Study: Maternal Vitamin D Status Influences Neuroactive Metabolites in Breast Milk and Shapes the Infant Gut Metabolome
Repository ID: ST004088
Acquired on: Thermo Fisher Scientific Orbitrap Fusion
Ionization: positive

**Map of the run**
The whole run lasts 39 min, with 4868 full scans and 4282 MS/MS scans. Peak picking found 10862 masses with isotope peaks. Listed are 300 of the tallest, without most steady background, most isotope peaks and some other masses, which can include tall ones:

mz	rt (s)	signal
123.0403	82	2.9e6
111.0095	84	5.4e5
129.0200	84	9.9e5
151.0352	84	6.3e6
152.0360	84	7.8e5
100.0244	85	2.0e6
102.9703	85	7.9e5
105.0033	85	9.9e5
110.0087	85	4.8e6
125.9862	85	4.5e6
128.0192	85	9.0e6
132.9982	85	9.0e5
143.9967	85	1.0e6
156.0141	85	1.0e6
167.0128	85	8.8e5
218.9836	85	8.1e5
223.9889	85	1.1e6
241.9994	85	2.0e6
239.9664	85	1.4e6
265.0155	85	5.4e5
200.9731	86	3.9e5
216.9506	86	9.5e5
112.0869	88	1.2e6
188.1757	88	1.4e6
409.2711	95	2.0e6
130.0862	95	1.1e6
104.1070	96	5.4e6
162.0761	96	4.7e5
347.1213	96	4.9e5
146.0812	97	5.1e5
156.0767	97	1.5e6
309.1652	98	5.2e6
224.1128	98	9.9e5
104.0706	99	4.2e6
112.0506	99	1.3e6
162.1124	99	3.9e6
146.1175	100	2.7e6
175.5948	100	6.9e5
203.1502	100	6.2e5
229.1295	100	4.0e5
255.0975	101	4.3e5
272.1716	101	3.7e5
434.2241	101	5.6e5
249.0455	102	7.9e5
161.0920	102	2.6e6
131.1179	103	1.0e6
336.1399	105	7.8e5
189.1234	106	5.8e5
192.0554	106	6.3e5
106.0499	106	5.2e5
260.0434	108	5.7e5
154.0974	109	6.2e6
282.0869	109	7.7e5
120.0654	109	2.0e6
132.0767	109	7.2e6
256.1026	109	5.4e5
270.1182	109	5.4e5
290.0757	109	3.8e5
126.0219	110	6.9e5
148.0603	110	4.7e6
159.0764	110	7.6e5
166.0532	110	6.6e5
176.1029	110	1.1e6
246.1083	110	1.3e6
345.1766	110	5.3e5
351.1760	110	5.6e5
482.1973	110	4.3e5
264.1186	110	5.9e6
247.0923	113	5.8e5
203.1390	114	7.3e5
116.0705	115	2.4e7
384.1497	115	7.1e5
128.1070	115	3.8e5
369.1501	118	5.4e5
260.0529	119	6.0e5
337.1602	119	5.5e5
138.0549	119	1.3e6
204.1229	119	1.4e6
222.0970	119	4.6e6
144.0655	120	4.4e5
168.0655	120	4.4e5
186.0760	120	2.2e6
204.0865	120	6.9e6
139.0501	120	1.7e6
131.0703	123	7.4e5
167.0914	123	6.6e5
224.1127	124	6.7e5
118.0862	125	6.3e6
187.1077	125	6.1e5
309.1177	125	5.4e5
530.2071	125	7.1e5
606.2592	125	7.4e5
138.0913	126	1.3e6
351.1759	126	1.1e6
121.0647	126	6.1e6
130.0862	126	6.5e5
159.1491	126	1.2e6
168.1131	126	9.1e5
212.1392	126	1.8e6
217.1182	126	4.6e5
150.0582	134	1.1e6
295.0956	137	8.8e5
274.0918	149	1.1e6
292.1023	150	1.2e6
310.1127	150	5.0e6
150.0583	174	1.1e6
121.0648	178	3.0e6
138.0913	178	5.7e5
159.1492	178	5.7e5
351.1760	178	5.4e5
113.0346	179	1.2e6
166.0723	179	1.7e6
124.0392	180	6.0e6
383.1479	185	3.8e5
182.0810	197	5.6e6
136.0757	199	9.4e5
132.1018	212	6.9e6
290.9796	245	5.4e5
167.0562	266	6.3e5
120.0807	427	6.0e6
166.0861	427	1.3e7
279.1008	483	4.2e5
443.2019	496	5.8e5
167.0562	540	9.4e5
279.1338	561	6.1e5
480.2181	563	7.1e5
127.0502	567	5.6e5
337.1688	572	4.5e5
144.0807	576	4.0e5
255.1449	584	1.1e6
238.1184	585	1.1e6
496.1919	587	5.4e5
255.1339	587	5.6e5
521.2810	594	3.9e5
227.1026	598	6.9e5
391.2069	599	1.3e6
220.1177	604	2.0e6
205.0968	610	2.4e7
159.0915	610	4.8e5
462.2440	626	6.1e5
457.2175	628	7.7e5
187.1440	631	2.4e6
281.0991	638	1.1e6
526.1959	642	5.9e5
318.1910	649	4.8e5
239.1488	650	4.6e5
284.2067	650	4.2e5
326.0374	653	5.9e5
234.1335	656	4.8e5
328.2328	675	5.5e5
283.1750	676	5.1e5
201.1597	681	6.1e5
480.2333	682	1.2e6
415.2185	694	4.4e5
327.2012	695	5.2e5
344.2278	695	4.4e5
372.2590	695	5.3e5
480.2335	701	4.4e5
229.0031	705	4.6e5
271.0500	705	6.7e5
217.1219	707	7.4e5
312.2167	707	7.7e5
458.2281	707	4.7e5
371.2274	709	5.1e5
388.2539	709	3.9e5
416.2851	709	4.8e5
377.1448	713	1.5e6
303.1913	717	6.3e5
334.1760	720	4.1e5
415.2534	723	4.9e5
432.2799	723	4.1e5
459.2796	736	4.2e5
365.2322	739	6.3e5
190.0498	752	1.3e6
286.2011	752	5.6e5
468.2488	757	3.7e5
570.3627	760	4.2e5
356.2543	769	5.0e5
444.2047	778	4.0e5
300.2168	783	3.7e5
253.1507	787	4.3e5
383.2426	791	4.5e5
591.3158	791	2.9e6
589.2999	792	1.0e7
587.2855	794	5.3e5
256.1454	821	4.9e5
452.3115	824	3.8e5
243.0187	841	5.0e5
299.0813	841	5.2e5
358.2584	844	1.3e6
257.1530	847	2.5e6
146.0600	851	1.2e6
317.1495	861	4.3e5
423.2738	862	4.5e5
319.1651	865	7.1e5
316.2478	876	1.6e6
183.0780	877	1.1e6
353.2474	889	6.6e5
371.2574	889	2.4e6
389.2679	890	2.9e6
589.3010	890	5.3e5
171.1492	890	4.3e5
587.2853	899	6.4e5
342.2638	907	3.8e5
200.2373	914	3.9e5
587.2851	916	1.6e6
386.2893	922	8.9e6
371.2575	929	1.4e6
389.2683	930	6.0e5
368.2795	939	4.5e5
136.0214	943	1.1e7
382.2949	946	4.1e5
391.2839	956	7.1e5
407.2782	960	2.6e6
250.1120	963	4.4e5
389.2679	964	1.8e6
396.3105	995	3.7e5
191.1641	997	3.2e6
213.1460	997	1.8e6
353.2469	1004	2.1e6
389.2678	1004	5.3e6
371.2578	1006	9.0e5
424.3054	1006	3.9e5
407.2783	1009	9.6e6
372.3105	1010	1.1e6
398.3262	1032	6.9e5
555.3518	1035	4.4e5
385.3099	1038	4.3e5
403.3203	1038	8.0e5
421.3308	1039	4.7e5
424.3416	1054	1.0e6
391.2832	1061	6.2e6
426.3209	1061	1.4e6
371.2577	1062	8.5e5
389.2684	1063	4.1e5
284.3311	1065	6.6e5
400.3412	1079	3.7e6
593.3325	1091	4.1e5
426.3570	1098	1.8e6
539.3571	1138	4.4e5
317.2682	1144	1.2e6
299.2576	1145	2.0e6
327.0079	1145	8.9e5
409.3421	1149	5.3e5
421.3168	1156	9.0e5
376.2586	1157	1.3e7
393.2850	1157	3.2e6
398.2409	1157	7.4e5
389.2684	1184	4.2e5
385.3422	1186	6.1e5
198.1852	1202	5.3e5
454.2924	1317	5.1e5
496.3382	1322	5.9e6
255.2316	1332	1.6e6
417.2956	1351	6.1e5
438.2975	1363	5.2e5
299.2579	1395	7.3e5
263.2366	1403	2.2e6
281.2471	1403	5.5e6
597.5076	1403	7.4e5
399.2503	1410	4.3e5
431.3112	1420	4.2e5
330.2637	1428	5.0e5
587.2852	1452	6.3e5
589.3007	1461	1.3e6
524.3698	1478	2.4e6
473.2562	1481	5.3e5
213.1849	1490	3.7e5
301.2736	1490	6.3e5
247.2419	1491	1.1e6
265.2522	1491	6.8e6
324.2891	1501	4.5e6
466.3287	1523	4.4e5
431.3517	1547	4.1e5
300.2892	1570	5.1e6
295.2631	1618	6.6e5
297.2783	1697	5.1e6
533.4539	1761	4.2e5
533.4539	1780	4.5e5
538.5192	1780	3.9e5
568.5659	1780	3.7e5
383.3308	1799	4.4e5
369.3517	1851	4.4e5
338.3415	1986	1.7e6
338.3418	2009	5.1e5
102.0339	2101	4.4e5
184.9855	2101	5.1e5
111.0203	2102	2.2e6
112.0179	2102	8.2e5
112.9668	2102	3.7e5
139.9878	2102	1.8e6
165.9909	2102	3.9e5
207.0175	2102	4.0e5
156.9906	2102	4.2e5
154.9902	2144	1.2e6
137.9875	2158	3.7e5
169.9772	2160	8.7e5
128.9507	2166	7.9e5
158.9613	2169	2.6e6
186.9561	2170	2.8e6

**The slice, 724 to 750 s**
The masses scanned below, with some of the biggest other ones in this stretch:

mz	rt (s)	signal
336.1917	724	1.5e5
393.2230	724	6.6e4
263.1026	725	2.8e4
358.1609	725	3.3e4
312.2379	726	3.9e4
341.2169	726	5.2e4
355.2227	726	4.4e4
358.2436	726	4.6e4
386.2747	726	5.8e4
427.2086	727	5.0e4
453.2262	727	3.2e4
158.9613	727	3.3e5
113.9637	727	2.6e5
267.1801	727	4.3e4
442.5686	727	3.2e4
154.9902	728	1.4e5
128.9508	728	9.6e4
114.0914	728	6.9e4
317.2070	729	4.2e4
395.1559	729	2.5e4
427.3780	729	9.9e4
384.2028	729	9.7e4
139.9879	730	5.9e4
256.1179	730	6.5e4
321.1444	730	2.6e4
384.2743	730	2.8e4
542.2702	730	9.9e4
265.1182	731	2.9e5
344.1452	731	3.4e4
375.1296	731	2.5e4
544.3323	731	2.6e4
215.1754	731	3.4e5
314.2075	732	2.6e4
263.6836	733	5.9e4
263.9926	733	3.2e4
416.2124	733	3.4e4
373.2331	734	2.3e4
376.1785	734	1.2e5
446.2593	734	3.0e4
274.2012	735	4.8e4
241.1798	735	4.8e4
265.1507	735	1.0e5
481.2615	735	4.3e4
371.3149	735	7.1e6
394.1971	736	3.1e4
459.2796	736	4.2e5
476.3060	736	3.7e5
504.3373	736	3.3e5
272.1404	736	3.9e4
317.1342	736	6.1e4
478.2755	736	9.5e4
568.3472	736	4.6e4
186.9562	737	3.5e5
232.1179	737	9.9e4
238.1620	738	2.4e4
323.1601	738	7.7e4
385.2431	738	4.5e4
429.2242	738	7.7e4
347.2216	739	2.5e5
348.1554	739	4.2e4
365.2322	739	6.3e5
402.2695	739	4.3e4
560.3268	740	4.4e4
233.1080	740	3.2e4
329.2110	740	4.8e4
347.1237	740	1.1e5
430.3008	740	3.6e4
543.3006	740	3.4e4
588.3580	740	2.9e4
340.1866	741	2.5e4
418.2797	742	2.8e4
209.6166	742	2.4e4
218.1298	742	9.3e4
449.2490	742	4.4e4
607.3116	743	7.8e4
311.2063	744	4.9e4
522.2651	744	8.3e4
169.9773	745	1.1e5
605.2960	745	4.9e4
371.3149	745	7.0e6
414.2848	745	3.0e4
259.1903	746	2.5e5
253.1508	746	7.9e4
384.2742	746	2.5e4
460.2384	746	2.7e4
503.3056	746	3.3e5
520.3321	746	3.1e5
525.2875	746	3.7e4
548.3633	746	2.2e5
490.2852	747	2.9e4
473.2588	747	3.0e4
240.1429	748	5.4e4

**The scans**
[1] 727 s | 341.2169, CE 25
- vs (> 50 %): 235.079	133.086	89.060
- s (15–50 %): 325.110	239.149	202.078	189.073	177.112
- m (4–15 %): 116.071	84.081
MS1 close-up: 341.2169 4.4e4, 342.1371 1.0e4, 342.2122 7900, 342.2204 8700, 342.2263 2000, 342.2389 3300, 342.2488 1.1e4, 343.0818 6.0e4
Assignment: Low-mass fragments fit 133.086 C6H13O3+, 116.071 C5H10NO2+, 89.060 C4H9O2+, 84.081 C5H10N+. No confident formula. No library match.

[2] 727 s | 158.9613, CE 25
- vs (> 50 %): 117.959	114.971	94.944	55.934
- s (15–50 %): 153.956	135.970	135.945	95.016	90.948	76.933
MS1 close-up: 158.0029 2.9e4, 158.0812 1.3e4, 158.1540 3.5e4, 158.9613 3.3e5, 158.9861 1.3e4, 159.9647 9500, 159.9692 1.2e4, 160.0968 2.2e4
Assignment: Likely salt cluster ion.

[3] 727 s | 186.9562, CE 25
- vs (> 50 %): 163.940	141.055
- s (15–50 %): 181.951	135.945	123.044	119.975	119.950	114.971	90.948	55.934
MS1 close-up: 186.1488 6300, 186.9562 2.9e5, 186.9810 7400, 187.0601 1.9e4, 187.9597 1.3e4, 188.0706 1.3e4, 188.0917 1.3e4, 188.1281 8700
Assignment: Likely inorganic or metal-containing ion.

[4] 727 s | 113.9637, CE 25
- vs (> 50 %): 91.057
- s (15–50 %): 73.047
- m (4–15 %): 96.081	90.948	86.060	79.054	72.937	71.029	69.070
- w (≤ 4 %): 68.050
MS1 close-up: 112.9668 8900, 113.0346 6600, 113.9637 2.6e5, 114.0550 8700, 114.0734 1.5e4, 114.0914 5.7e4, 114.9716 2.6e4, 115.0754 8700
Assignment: No confident formula. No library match.

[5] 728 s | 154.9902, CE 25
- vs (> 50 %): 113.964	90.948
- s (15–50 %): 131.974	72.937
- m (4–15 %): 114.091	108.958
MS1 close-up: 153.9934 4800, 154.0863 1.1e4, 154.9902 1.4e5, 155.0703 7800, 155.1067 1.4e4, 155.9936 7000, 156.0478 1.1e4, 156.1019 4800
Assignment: Likely inorganic or metal-containing ion.

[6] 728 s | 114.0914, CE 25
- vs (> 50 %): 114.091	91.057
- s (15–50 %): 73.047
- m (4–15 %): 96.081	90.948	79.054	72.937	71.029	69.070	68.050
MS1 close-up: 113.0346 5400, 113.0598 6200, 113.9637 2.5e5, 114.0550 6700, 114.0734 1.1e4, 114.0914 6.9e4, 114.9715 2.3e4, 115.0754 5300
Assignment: Composition C6H12NO+; not identified further. The spectrum may be mixed.

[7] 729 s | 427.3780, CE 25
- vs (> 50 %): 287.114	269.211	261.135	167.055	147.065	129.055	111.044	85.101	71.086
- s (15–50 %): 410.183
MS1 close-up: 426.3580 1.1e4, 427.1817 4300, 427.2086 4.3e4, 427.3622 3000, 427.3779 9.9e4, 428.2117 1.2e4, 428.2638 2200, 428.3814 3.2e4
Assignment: C26H51O4+; most likely C26H50O4 as [M+H]+. No structure assigned. Class: Fatty Acyls.
Ranked candidates for C26H50O4 [M+H]+:
- bis(8-methylnonyl) hexanedioate, CC(C)CCCCCCCOC(=O)CCCCC(=O)OCCCCCCCC(C)C: 20%
- didecyl hexanedioate, CCCCCCCCCCOC(=O)CCCCC(=O)OCCCCCCCCCC: 5%
- CC(C)CCCC(C)CCOC(=O)CCCCC(=O)OCCC(C)CCCC(C)C (in silico): 4%
- bis(5-methyl-2-propan-2-ylhexyl) hexanedioate, CC(C)CCC(COC(=O)CCCCC(=O)OCC(CCC(C)C)C(C)C)C(C)C: 4%
- bis(2-ethyloctyl) hexanedioate, CCCCCCC(CC)COC(=O)CCCCC(=O)OCC(CC)CCCCCC: 4%
- something else: 63%
Fragment ions:
- 269.211 C16H29O3+
- 147.065 C6H11O4+
- 129.055 C6H9O3+
- 111.044 C6H7O2+
- 85.101 C6H13+
- 71.086 C5H11+

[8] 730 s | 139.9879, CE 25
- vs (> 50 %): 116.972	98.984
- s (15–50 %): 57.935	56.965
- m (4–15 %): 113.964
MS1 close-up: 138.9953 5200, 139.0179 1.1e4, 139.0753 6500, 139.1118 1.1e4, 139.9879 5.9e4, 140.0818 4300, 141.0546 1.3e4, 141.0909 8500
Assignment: Likely inorganic or metal-containing ion.

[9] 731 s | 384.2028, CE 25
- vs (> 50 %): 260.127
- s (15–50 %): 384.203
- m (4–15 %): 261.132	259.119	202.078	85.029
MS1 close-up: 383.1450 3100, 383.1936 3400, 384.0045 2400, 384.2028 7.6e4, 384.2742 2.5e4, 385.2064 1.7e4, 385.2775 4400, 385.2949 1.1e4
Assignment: Low-mass fragments fit 85.029 C4H5O2+. No confident formula. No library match.

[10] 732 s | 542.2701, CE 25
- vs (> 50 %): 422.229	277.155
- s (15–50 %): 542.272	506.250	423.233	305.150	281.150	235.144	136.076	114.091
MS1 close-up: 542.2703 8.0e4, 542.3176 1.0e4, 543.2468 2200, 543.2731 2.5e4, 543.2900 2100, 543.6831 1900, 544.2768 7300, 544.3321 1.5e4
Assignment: C25H40N3O10+; most likely C25H39N3O10 as [M+H]+. No structure assigned.
Ranked candidates for C25H39N3O10 [M+H]+:
- CC(C)C(NC(=O)C(Cc1ccc(O)cc1)NC(=O)C(NC1OC(CO)C(O)C(O)C1O)C(C)C)C(=O)O (in silico): 15%
- something else: 85%
Fragment ions:
- 542.272 precursor
- 506.250 C25H36N3O8+ (loss of 2 H2O)
- 422.229 C21H32N3O6+
- 305.150 C16H21N2O4+
- 281.150 C14H21N2O4+
- 277.155 C15H21N2O3+
- 235.144 C13H19N2O2+
- 136.076 C8H10NO+
- 114.091 C6H12NO+

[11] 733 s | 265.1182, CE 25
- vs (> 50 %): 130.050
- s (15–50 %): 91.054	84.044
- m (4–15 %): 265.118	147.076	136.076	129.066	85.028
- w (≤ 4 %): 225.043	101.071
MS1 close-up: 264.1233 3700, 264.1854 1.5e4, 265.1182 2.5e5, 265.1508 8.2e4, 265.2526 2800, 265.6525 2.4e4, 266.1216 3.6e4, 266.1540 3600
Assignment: [M+H]+, C13H16N2O4, NC(=O)CCC(NC(=O)Cc1ccccc1)C(=O)O, Phenylacetylglutamine [level 2] No standard was run, so an isomer is possible. (Organic acids and derivatives > Carboxylic acids and derivatives).
Fragment ions:
- 265.118 precursor
- 147.076 C5H11N2O3+ (*NC(CCC(N)=O)C(=O)O)
- 136.076 C8H10NO+ (*NC(=O)Cc1ccccc1)
- 130.050 C5H8NO3+ (*C(CCC(N)=O)C(=O)O)
- 129.066 C5H9N2O2+
- 101.071 C4H9N2O+
- 91.054 C7H7+ benzyl/tropylium
- 84.044 C4H6NO+

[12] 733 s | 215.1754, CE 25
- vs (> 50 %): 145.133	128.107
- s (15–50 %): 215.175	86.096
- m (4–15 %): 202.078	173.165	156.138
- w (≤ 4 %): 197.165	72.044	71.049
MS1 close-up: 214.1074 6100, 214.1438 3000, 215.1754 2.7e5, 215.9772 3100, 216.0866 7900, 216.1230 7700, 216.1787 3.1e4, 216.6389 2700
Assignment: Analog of C4:0 N,N-diacyl cadaverine (CCCC(=O)NCCCCCNC(=O)CCC); mass difference -28.0313, -C2H4. 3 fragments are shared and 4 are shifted. That gives C11H22N2O2 ([M+H]+).
Fragment ions:
- 215.175 precursor
- 197.165 C11H21N2O+ (loss of H2O)
- 173.165 C9H21N2O+ (loss of C2H2O)
- 156.138 C9H18NO+ (loss of C2H5NO)
- 145.133 C7H17N2O+ (loss of C4H6O)
- 128.107 C7H14NO+ (loss of C4H9NO)
- 86.096 C5H12N+
- 72.044 C3H6NO+
- 71.049 C4H7O+

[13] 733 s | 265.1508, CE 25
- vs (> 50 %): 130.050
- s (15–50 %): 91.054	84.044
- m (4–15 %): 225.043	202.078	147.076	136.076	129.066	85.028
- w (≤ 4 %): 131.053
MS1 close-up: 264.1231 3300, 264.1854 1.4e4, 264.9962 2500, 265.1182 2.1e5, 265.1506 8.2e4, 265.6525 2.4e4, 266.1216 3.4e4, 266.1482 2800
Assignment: Low-mass fragments fit 147.076 C5H11N2O3+, 130.050 C5H8NO3+, 129.066 C5H9N2O2+, 85.028 C4H5O2+, 84.044 C4H6NO+. No confident formula. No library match. The spectrum may be mixed.

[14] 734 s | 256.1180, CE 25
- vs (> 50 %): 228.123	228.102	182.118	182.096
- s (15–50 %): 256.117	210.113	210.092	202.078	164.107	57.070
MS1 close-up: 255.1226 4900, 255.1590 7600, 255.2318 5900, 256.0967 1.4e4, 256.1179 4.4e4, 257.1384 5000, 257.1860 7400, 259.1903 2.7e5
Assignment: Best ion formula, uncertain: C12H18NO5+.
Fragment ions:
- 256.117 precursor
- 228.123 C11H18NO4+ (loss of CO)
- 210.113 C11H16NO3+ (loss of CH2O2)
- 182.118 C10H16NO2+ (loss of C2H2O3)
- 164.107 C10H14NO+ (loss of C2H4O4)
- 57.070 C4H9+

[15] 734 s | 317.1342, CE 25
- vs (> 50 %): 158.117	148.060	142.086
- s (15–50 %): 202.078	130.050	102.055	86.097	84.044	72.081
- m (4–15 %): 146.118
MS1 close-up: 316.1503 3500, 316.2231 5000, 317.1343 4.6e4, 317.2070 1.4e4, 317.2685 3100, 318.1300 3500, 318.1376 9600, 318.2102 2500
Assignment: Best ion formula, uncertain: C13H21N2O7+. Class: Carboxylic acids and derivatives.
Fragment ions:
- 158.117 C8H16NO2+
- 148.060 C5H10NO4+
- 146.118 C7H16NO2+
- 142.086 C7H12NO2+
- 130.050 C5H8NO3+
- 102.055 C4H8NO2+
- 86.097 C5H12N+
- 84.044 C4H6NO+
- 72.081 C4H10N+

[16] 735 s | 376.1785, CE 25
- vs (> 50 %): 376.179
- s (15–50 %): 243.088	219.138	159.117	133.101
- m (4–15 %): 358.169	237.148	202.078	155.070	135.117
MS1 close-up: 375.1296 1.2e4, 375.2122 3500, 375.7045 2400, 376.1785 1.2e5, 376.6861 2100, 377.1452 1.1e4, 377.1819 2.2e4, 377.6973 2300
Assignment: Best ion formula, uncertain: C17H30NO6S+.
Fragment ions:
- 376.179 precursor
- 358.169 C17H28NO5S+ (loss of H2O)
- 237.148 C14H21O3+
- 219.138 C14H19O2+
- 159.117 C12H15+
- 155.070 C8H11O3+
- 135.117 C10H15+
- 133.101 C10H13+

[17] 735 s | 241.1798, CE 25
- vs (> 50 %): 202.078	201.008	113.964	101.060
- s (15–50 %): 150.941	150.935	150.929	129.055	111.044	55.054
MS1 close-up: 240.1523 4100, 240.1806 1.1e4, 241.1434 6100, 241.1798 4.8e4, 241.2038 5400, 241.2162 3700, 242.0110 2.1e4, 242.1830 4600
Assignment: Composition C14H25O3+; not identified further. A better scan would help confirm this. Much of the strong signal is not assigned to this ion.

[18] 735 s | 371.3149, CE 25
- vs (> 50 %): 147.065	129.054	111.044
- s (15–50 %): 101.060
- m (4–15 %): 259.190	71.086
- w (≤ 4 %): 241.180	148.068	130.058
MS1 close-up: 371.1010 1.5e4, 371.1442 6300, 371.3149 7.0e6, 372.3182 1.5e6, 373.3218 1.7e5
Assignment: C22H42O4, seen as [M+H]+. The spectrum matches Di(2-ethylhexyl) adipate, CCCCC(CC)COC(=O)CCCCC(=O)OCC(CC)CCCC (MSI level 2). Belongs to Fatty Acyls.
Fragment ions:
- 259.190 C14H27O4+ (*OC(=O)CCCCC(=O)OCC(CC)CCCC)
- 241.180 C14H25O3+ (*C(=O)CCCCC(=O)OCC(CC)CCCC)
- 147.065 C6H11O4+
- 129.054 C6H9O3+
- 111.044 C6H7O2+
- 101.060 C5H9O2+
- 71.086 C5H11+

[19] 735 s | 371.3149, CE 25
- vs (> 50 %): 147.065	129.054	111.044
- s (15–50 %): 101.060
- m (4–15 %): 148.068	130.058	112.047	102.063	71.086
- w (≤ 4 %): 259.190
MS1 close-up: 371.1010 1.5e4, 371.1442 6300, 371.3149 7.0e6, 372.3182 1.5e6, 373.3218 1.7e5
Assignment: [M+H]+, C22H42O4, CCCCC(CC)COC(=O)CCCCC(=O)OCC(CC)CCCC, Di(2-ethylhexyl) adipate [level 2] Isomers are not excluded. Belongs to Lipids and lipid-like molecules / Fatty Acyls.
Fragment ions:
- 259.190 C14H27O4+ (*OC(=O)CCCCC(=O)OCC(CC)CCCC)
- 147.065 C6H11O4+
- 129.054 C6H9O3+
- 111.044 C6H7O2+
- 101.060 C5H9O2+
- 71.086 C5H11+

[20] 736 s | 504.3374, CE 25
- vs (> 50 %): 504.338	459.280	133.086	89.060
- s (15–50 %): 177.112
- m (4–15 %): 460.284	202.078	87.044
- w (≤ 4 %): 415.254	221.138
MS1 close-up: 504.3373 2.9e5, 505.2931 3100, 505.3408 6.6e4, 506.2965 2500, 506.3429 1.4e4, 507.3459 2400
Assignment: Tentatively CCOCCOCCOCCOCCOCCOCCOCCOCCOCCOCCO (C22H46O11, [M+NH4]+). Class: Organooxygen compounds.
Ranked candidates for C22H46O11 [M+NH4]+:
- CCOCCOCCOCCOCCOCCOCCOCCOCCOCCOCCO: 62%
- OCCOCCOCCOCCOCCCCOCCOCCOCCOCCOCCO: 3%
- something else: 35%
Fragment ions:
- 504.338 precursor
- 459.280 C20H43O11+ (loss of C2H7N)
- 415.254 C18H39O10+ (loss of C4H11NO)
- 221.138 C10H21O5+
- 177.112 C8H17O4+
- 133.086 C6H13O3+
- 89.060 C4H9O2+
- 87.044 C4H7O2+

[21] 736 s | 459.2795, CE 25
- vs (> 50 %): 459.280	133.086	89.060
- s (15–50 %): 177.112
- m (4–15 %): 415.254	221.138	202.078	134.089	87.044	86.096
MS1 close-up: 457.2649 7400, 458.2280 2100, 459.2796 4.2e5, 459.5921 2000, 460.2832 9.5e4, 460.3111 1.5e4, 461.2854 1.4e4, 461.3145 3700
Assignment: Comes out with scan 20, whose fragments include this mass, so it may be a piece formed before the scan. Without that clue: C20H42O11, [M+H]+: decaethylene glycol or an isomer (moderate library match). C(COCCOCCO)OCCOCCOCCOCCOCCOCCOCCO. Class: Organic oxygen compounds > Organooxygen compounds.
Fragment ions:
- 459.280 precursor
- 415.254 C18H39O10+ (loss of C2H4O)
- 221.138 C10H21O5+
- 177.112 C8H17O4+
- 133.086 C6H13O3+
- 89.060 C4H9O2+
- 87.044 C4H7O2+

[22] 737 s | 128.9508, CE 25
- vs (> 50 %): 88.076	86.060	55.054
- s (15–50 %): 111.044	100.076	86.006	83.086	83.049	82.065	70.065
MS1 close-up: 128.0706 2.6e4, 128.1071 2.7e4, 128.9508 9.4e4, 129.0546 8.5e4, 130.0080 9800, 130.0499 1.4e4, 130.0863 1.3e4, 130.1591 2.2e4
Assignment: No confident formula. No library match. The spectrum may be mixed.

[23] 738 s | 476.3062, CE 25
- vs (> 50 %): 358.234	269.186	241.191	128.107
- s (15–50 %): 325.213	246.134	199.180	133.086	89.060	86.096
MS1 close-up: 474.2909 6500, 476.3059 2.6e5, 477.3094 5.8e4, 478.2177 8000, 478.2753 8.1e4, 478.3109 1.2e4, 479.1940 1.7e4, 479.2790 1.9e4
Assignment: Composition C20H46NO11+; not identified further. Class: Organooxygen compounds. This ion alone may not settle the call.
Fragment ions:
- 246.134 C11H20NO5+
- 133.086 C6H13O3+
- 89.060 C4H9O2+

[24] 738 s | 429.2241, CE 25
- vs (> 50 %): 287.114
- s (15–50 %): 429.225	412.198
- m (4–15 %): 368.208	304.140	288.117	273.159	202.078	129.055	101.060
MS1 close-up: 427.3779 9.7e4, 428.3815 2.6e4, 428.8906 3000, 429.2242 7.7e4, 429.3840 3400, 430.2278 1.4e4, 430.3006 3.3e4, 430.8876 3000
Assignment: Best ion formula, uncertain: C21H29N6O4+.
Fragment ions:
- 429.225 precursor
- 412.198 C21H26N5O4+ (loss of NH3)
- 368.208 C20H26N5O2+ (loss of CH3NO2)
- 304.140 C14H18N5O3+
- 287.114 C14H15N4O3+
- 273.159 C16H21N2O2+
- 129.055 C6H9O3+
- 101.060 C5H9O2+

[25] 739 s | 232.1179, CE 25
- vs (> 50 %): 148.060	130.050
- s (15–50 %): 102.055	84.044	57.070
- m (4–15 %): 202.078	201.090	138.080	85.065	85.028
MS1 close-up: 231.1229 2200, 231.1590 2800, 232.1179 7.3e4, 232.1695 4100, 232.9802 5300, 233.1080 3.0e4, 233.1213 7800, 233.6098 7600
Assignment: C10H18NO5+; most likely C10H17NO5 as [M+H]+. No structure assigned. Class: Carboxylic acids and derivatives.
Ranked candidates for C10H17NO5 [M+H]+:
- CC(C)CC(=O)NC(CCC(=O)O)C(=O)O: 32%
- Glu-C5:0, CCCCC(=O)NC(CCC(=O)O)C(=O)O (in silico): 3%
- something else: 65%
Fragment ions:
- 148.060 C5H10NO4+ (loss of C5H8O)
- 130.050 C5H8NO3+
- 102.055 C4H8NO2+
- 85.065 C5H9O+
- 85.028 C4H5O2+
- 84.044 C4H6NO+
- 57.070 C4H9+

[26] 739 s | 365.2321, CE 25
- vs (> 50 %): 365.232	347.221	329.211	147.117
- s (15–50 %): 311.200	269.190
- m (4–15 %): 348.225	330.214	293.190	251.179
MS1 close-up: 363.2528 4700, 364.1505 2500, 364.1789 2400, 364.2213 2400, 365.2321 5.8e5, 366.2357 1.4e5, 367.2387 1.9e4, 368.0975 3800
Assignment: Composition C21H33O5+; not identified further.
Fragment ions:
- 365.232 precursor
- 347.221 C21H31O4+ (loss of H2O)
- 329.211 C21H29O3+ (loss of 2 H2O)
- 311.200 C21H27O2+ (loss of 3 H2O)
- 293.190 C21H25O+
- 269.190 C19H25O+
- 251.179 C19H23+
- 147.117 C11H15+

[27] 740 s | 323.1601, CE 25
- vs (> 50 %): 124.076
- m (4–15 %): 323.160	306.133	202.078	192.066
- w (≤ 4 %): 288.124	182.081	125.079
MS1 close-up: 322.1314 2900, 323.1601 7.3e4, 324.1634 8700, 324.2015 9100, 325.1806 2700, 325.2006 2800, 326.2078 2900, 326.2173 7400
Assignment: Best ion formula, uncertain: C16H23N2O5+.
Fragment ions:
- 323.160 precursor
- 306.133 C16H20NO5+ (loss of NH3)
- 192.066 C10H10NO3+
- 124.076 C7H10NO+

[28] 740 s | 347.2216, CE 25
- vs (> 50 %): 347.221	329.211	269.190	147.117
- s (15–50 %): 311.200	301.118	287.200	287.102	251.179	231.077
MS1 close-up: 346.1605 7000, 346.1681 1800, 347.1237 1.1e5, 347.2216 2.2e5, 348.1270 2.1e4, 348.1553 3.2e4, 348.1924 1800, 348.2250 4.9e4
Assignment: Comes out with scan 26, and the two masses fit one molecule, C21H32O5, as [M+H]+ there and [M+H-H2O]+ here. That would make the ion C21H31O4+.
Ranked candidates for C21H30O4 [M+H]+:
- CC(=O)C1(O)CCC2C3C(=O)C=C4CC(O)CCC4(C)C3CCC21C: 5%
- CC(=O)C1CCC2C3=CC(=O)C4CC(O)C(O)CC4(C)C3CCC12C: 5%
- something else: 90%
Fragment ions:
- 347.221 precursor
- 329.211 C21H29O3+ (loss of H2O)
- 311.200 C21H27O2+ (loss of 2 H2O)
- 287.200 C19H27O2+ (loss of C2H4O2)
- 269.190 C19H25O+ (loss of C2H6O3)
- 251.179 C19H23+
- 147.117 C11H15+

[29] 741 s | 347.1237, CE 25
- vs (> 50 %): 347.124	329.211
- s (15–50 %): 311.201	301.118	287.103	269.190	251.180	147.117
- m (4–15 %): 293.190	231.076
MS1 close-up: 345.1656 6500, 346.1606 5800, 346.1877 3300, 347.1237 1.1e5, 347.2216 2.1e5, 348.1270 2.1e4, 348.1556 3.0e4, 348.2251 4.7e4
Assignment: Best ion formula, uncertain: C17H19N2O6+. A better scan would help confirm this. The spectrum may be mixed.
Fragment ions:
- 347.124 precursor
- 301.118 C16H17N2O4+ (loss of CH2O2)
- 287.103 C15H15N2O4+ (loss of C2H4O2)
- 231.076 C12H11N2O3+
- 147.117 C11H15+

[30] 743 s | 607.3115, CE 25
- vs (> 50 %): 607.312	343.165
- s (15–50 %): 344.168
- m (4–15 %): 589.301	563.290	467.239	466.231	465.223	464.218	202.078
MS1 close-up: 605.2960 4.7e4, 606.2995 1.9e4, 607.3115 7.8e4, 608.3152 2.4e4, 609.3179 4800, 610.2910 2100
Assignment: C33H43N4O7+; most likely C33H42N4O7 as [M+H]+. No structure assigned. Class: Tetrapyrroles and derivatives.
Fragment ions:
- 607.312 precursor
- 589.301 C33H41N4O6+ (loss of H2O)
- 464.218 C26H30N3O5+
- 343.165 C19H23N2O4+

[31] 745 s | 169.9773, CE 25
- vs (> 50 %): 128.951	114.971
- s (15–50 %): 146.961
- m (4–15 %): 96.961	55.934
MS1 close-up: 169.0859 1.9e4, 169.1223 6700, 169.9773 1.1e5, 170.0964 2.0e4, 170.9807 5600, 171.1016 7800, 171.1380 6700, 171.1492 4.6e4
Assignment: Likely inorganic or metal-containing ion.

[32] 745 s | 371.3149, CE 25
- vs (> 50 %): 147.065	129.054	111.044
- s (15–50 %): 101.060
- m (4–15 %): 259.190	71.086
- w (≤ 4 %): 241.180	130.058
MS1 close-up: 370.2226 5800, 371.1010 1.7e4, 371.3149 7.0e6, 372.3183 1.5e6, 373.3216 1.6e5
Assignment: C22H42O4, seen as [M+H]+. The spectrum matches Di(2-ethylhexyl) adipate, CCCCC(CC)COC(=O)CCCCC(=O)OCC(CC)CCCC (MSI level 2). Regioisomers cannot be ruled out by MS2. Compound class: Fatty Acyls.
Fragment ions:
- 259.190 C14H27O4+ (*OC(=O)CCCCC(=O)OCC(CC)CCCC)
- 241.180 C14H25O3+ (*C(=O)CCCCC(=O)OCC(CC)CCCC)
- 147.065 C6H11O4+
- 129.054 C6H9O3+
- 111.044 C6H7O2+
- 101.060 C5H9O2+
- 71.086 C5H11+

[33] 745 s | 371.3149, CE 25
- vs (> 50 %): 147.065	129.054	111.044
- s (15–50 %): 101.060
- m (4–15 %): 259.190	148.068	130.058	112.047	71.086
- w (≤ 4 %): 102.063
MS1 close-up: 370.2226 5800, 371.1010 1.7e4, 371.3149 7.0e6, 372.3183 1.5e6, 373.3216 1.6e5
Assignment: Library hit: Di(2-ethylhexyl) adipate; C22H42O4; [M+H]+; CCCCC(CC)COC(=O)CCCCC(=O)OCC(CC)CCCC. (Lipids and lipid-like molecules / Fatty Acyls).
Fragment ions:
- 259.190 C14H27O4+ (*OC(=O)CCCCC(=O)OCC(CC)CCCC)
- 147.065 C6H11O4+
- 129.054 C6H9O3+
- 111.044 C6H7O2+
- 101.060 C5H9O2+
- 71.086 C5H11+

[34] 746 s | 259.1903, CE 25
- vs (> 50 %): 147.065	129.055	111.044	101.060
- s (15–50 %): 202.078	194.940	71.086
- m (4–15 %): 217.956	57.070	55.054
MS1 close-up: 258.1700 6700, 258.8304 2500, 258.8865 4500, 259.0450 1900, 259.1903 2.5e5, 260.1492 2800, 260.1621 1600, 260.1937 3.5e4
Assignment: [M+H]+ of C14H26O4; probably Mono(2-ethylhexyl) adipate, CCCCC(CC)COC(=O)CCCCC(=O)O or a near isomer. Class: Fatty Acyls.
Ranked candidates for C14H26O4 [M+H]+:
- Mono(2-ethylhexyl) adipate, CCCCC(CC)COC(=O)CCCCC(=O)O: 20%
- Diisobutyl adipate, CC(C)COC(=O)CCCCC(=O)OCC(C)C: 4%
- something else: 76%
Fragment ions:
- 147.065 C6H11O4+
- 129.055 C6H9O3+
- 111.044 C6H7O2+
- 101.060 C5H9O2+
- 71.086 C5H11+
- 57.070 C4H9+
- 55.054 C4H7+

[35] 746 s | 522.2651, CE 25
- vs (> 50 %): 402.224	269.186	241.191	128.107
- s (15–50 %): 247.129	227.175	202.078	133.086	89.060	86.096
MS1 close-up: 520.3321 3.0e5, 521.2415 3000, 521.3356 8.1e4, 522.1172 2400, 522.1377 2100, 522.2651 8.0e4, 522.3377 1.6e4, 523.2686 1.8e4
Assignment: Low-mass fragments fit 133.086 C6H13O3+, 128.107 C7H14NO+, 89.060 C4H9O2+, 86.096 C5H12N+. Ranked ion formulas (unconfirmed): C22H40N3O11+ 0.33. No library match.

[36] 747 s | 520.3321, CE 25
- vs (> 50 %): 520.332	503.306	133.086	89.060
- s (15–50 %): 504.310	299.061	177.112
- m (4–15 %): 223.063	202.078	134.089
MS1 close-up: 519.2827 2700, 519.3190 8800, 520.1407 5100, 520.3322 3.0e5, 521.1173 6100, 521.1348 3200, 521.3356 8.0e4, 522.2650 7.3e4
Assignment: Level 3: C22H46O12 | [M+NH4]+ | undecaethylene glycol or isomer | OCCOCCOCCOCCOCCOCCOCCOCCOCCOCCOCCO. Belongs to Organic oxygen compounds > Organooxygen compounds.
Fragment ions:
- 520.332 precursor
- 503.306 C22H47O12+ (loss of NH3)
- 177.112 C8H17O4+
- 133.086 C6H13O3+
- 89.060 C4H9O2+

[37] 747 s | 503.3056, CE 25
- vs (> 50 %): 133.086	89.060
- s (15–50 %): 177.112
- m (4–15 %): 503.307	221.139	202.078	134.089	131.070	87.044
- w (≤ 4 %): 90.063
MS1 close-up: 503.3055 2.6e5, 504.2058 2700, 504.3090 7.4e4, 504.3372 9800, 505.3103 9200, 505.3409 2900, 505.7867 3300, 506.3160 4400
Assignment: Appears at about the same time as scan 36, and the two masses fit one molecule, C22H46O12, as [M+NH4]+ there and [M+H]+ here. Neutral formula C22H46O12 ([M+H]+); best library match undecaethylene glycol, SMILES OCCOCCOCCOCCOCCOCCOCCOCCOCCOCCOCCO. Compound class: Organooxygen compounds.
Fragment ions:
- 503.307 precursor
- 221.139 C10H21O5+ (*CCOCCOCCOCCOCCO)
- 177.112 C8H17O4+ (*CCOCCOCCOCCO)
- 133.086 C6H13O3+ (*CCOCCOCCO)
- 131.070 C6H11O3+
- 89.060 C4H9O2+ (*CCOCCO)
- 87.044 C4H7O2+

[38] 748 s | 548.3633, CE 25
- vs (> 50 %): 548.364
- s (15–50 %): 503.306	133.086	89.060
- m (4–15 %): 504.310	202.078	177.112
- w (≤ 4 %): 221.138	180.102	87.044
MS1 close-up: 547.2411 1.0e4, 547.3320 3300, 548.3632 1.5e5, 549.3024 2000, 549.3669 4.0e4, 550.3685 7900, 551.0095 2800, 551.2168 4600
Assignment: C24H54NO12+; most likely C24H50O12 as [M+NH4]+. No structure assigned. Class: Organooxygen compounds.
Ranked candidates for C24H50O12 [M+NH4]+:
- CCOCCOCCOCCOCCOCCOCCOCCOCCOCCOCCOCCO (in silico): 17%
- something else: 83%
Fragment ions:
- 548.364 precursor
- 503.306 C22H47O12+ (loss of C2H7N)
- 221.138 C10H21O5+
- 180.102 C10H14NO2+
- 177.112 C8H17O4+
- 133.086 C6H13O3+
- 89.060 C4H9O2+
- 87.044 C4H7O2+

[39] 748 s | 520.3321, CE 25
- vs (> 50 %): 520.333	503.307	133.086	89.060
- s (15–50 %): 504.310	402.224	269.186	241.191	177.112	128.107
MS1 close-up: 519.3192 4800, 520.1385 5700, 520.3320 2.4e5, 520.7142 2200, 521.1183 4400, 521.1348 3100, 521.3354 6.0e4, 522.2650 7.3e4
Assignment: Comes out with scan 37, and the two masses fit one molecule, C22H46O12, as [M+H]+ there and [M+NH4]+ here. That would make the ion C22H50NO12+.
Fragment ions:
- 520.333 precursor
- 503.307 C22H47O12+ (loss of NH3)
- 402.224 C20H34O8+•
- 177.112 C8H17O4+
- 133.086 C6H13O3+
- 89.060 C4H9O2+

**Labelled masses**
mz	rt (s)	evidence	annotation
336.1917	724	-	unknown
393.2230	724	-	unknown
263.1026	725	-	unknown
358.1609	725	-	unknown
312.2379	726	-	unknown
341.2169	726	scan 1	unknown
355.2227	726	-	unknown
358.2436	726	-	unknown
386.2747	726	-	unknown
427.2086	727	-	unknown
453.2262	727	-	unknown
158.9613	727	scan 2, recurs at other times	probably a salt cluster ion (perhaps background, or a peak's tail)
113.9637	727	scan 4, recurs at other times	unknown (perhaps background, or a peak's tail)
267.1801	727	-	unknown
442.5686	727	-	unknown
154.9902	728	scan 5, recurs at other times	probably an inorganic or metal-containing ion (perhaps background, or a peak's tail)
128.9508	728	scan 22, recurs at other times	unknown (perhaps background, or a peak's tail)
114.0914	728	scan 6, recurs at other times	probably C6H12NO+ (the spectrum may be mixed) (perhaps background, or a peak's tail)
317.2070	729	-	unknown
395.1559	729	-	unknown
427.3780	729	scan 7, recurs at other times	probably C26H50O4 [M+H]+ (perhaps background, or a peak's tail)
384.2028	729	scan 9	unknown
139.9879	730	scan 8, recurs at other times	probably an inorganic or metal-containing ion (perhaps background, or a peak's tail)
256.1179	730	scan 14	tentatively C12H18NO5+
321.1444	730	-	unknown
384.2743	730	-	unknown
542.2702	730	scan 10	probably C25H39N3O10 [M+H]+
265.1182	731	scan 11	putatively Phenylacetylglutamine, C13H16N2O4 [M+H]+
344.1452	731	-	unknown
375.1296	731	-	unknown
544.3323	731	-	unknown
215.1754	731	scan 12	probably C11H22N2O2 [M+H]+
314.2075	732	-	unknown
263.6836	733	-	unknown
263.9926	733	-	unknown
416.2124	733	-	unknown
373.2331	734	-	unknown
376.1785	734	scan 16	tentatively C17H30NO6S+
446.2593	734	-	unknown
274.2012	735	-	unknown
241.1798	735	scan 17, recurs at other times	probably C14H25O3+ (the spectrum may be mixed) (perhaps background, or a peak's tail)
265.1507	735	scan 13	unknown
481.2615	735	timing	probably [M+Na]+ of the molecule that gives 459.2796 (tentatively decaethylene glycol or an isomer), usually a lab contaminant
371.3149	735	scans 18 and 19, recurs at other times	putatively Di(2-ethylhexyl) adipate, C22H42O4 [M+H]+, usually a lab contaminant (perhaps background, or a peak's tail)
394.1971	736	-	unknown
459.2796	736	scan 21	tentatively decaethylene glycol or an isomer, C20H42O11 [M+H]+, usually a lab contaminant
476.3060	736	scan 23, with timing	probably [M+NH4]+ of the molecule that gives 459.2796 (tentatively decaethylene glycol or an isomer), usually a lab contaminant
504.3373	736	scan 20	tentatively CCOCCOCCOCCOCCOCCOCCOCCOCCOCCOCCO, C22H46O11 [M+NH4]+, usually a lab contaminant
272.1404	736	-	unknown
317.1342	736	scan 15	tentatively C13H21N2O7+
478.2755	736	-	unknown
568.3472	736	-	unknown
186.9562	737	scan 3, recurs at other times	probably an inorganic or metal-containing ion (perhaps background, or a peak's tail)
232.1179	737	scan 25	probably C10H17NO5 [M+H]+
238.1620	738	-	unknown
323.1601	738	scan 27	tentatively C16H23N2O5+
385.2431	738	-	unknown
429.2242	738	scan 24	tentatively C21H29N6O4+
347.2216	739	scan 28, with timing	probably [M+H-H2O]+ of the molecule that gives 365.2322 (C21H32O5)
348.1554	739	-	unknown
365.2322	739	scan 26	C21H33O5+, which with 347.2216 and 329.2110 fits [M+H]+ of C21H32O5
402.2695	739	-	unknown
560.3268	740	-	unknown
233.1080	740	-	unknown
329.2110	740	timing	probably [M+H-2H2O]+ of the molecule that gives 365.2322 (C21H32O5)
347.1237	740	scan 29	tentatively C17H19N2O6+ (the spectrum may be mixed)
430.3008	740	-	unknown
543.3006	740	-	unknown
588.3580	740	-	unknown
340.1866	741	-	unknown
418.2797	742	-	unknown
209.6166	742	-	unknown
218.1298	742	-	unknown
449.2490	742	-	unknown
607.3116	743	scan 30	probably C33H42N4O7 [M+H]+
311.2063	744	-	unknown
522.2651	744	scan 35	unknown
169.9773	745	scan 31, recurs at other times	probably an inorganic or metal-containing ion (perhaps background, or a peak's tail)
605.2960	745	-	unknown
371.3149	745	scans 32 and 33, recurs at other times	putatively Di(2-ethylhexyl) adipate, C22H42O4 [M+H]+, usually a lab contaminant (perhaps background, or a peak's tail)
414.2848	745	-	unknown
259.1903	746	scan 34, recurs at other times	likely Mono(2-ethylhexyl) adipate or an isomer, C14H26O4 [M+H]+, usually a lab contaminant (perhaps background, or a peak's tail)
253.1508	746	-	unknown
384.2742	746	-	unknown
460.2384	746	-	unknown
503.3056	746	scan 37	putatively undecaethylene glycol, C22H46O12 [M+H]+, usually a lab contaminant
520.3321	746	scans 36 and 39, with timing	probably [M+NH4]+ of the molecule that gives 503.3056 (putatively undecaethylene glycol), usually a lab contaminant
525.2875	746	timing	probably [M+Na]+ of the molecule that gives 503.3056 (putatively undecaethylene glycol), usually a lab contaminant
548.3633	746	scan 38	probably C24H50O12 [M+NH4]+, in a PEG-type series, so probably a contaminant
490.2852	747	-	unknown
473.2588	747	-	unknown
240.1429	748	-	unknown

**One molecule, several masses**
- At 736 s, 3 masses probably come from one molecule, tentatively decaethylene glycol or an isomer (C20H42O11), usually a lab contaminant: 459.2796 [M+H]+, 481.2615 [M+Na]+ and 476.3060 [M+NH4]+.
- At 739 s, 3 masses probably come from one molecule, C21H32O5: 365.2322 [M+H]+, 347.2216 [M+H-H2O]+ and 329.2110 [M+H-2H2O]+.
- At 746 s, 3 masses probably come from one molecule, putatively undecaethylene glycol (C22H46O12), usually a lab contaminant: 503.3056 [M+H]+, 525.2875 [M+Na]+ and 520.3321 [M+NH4]+.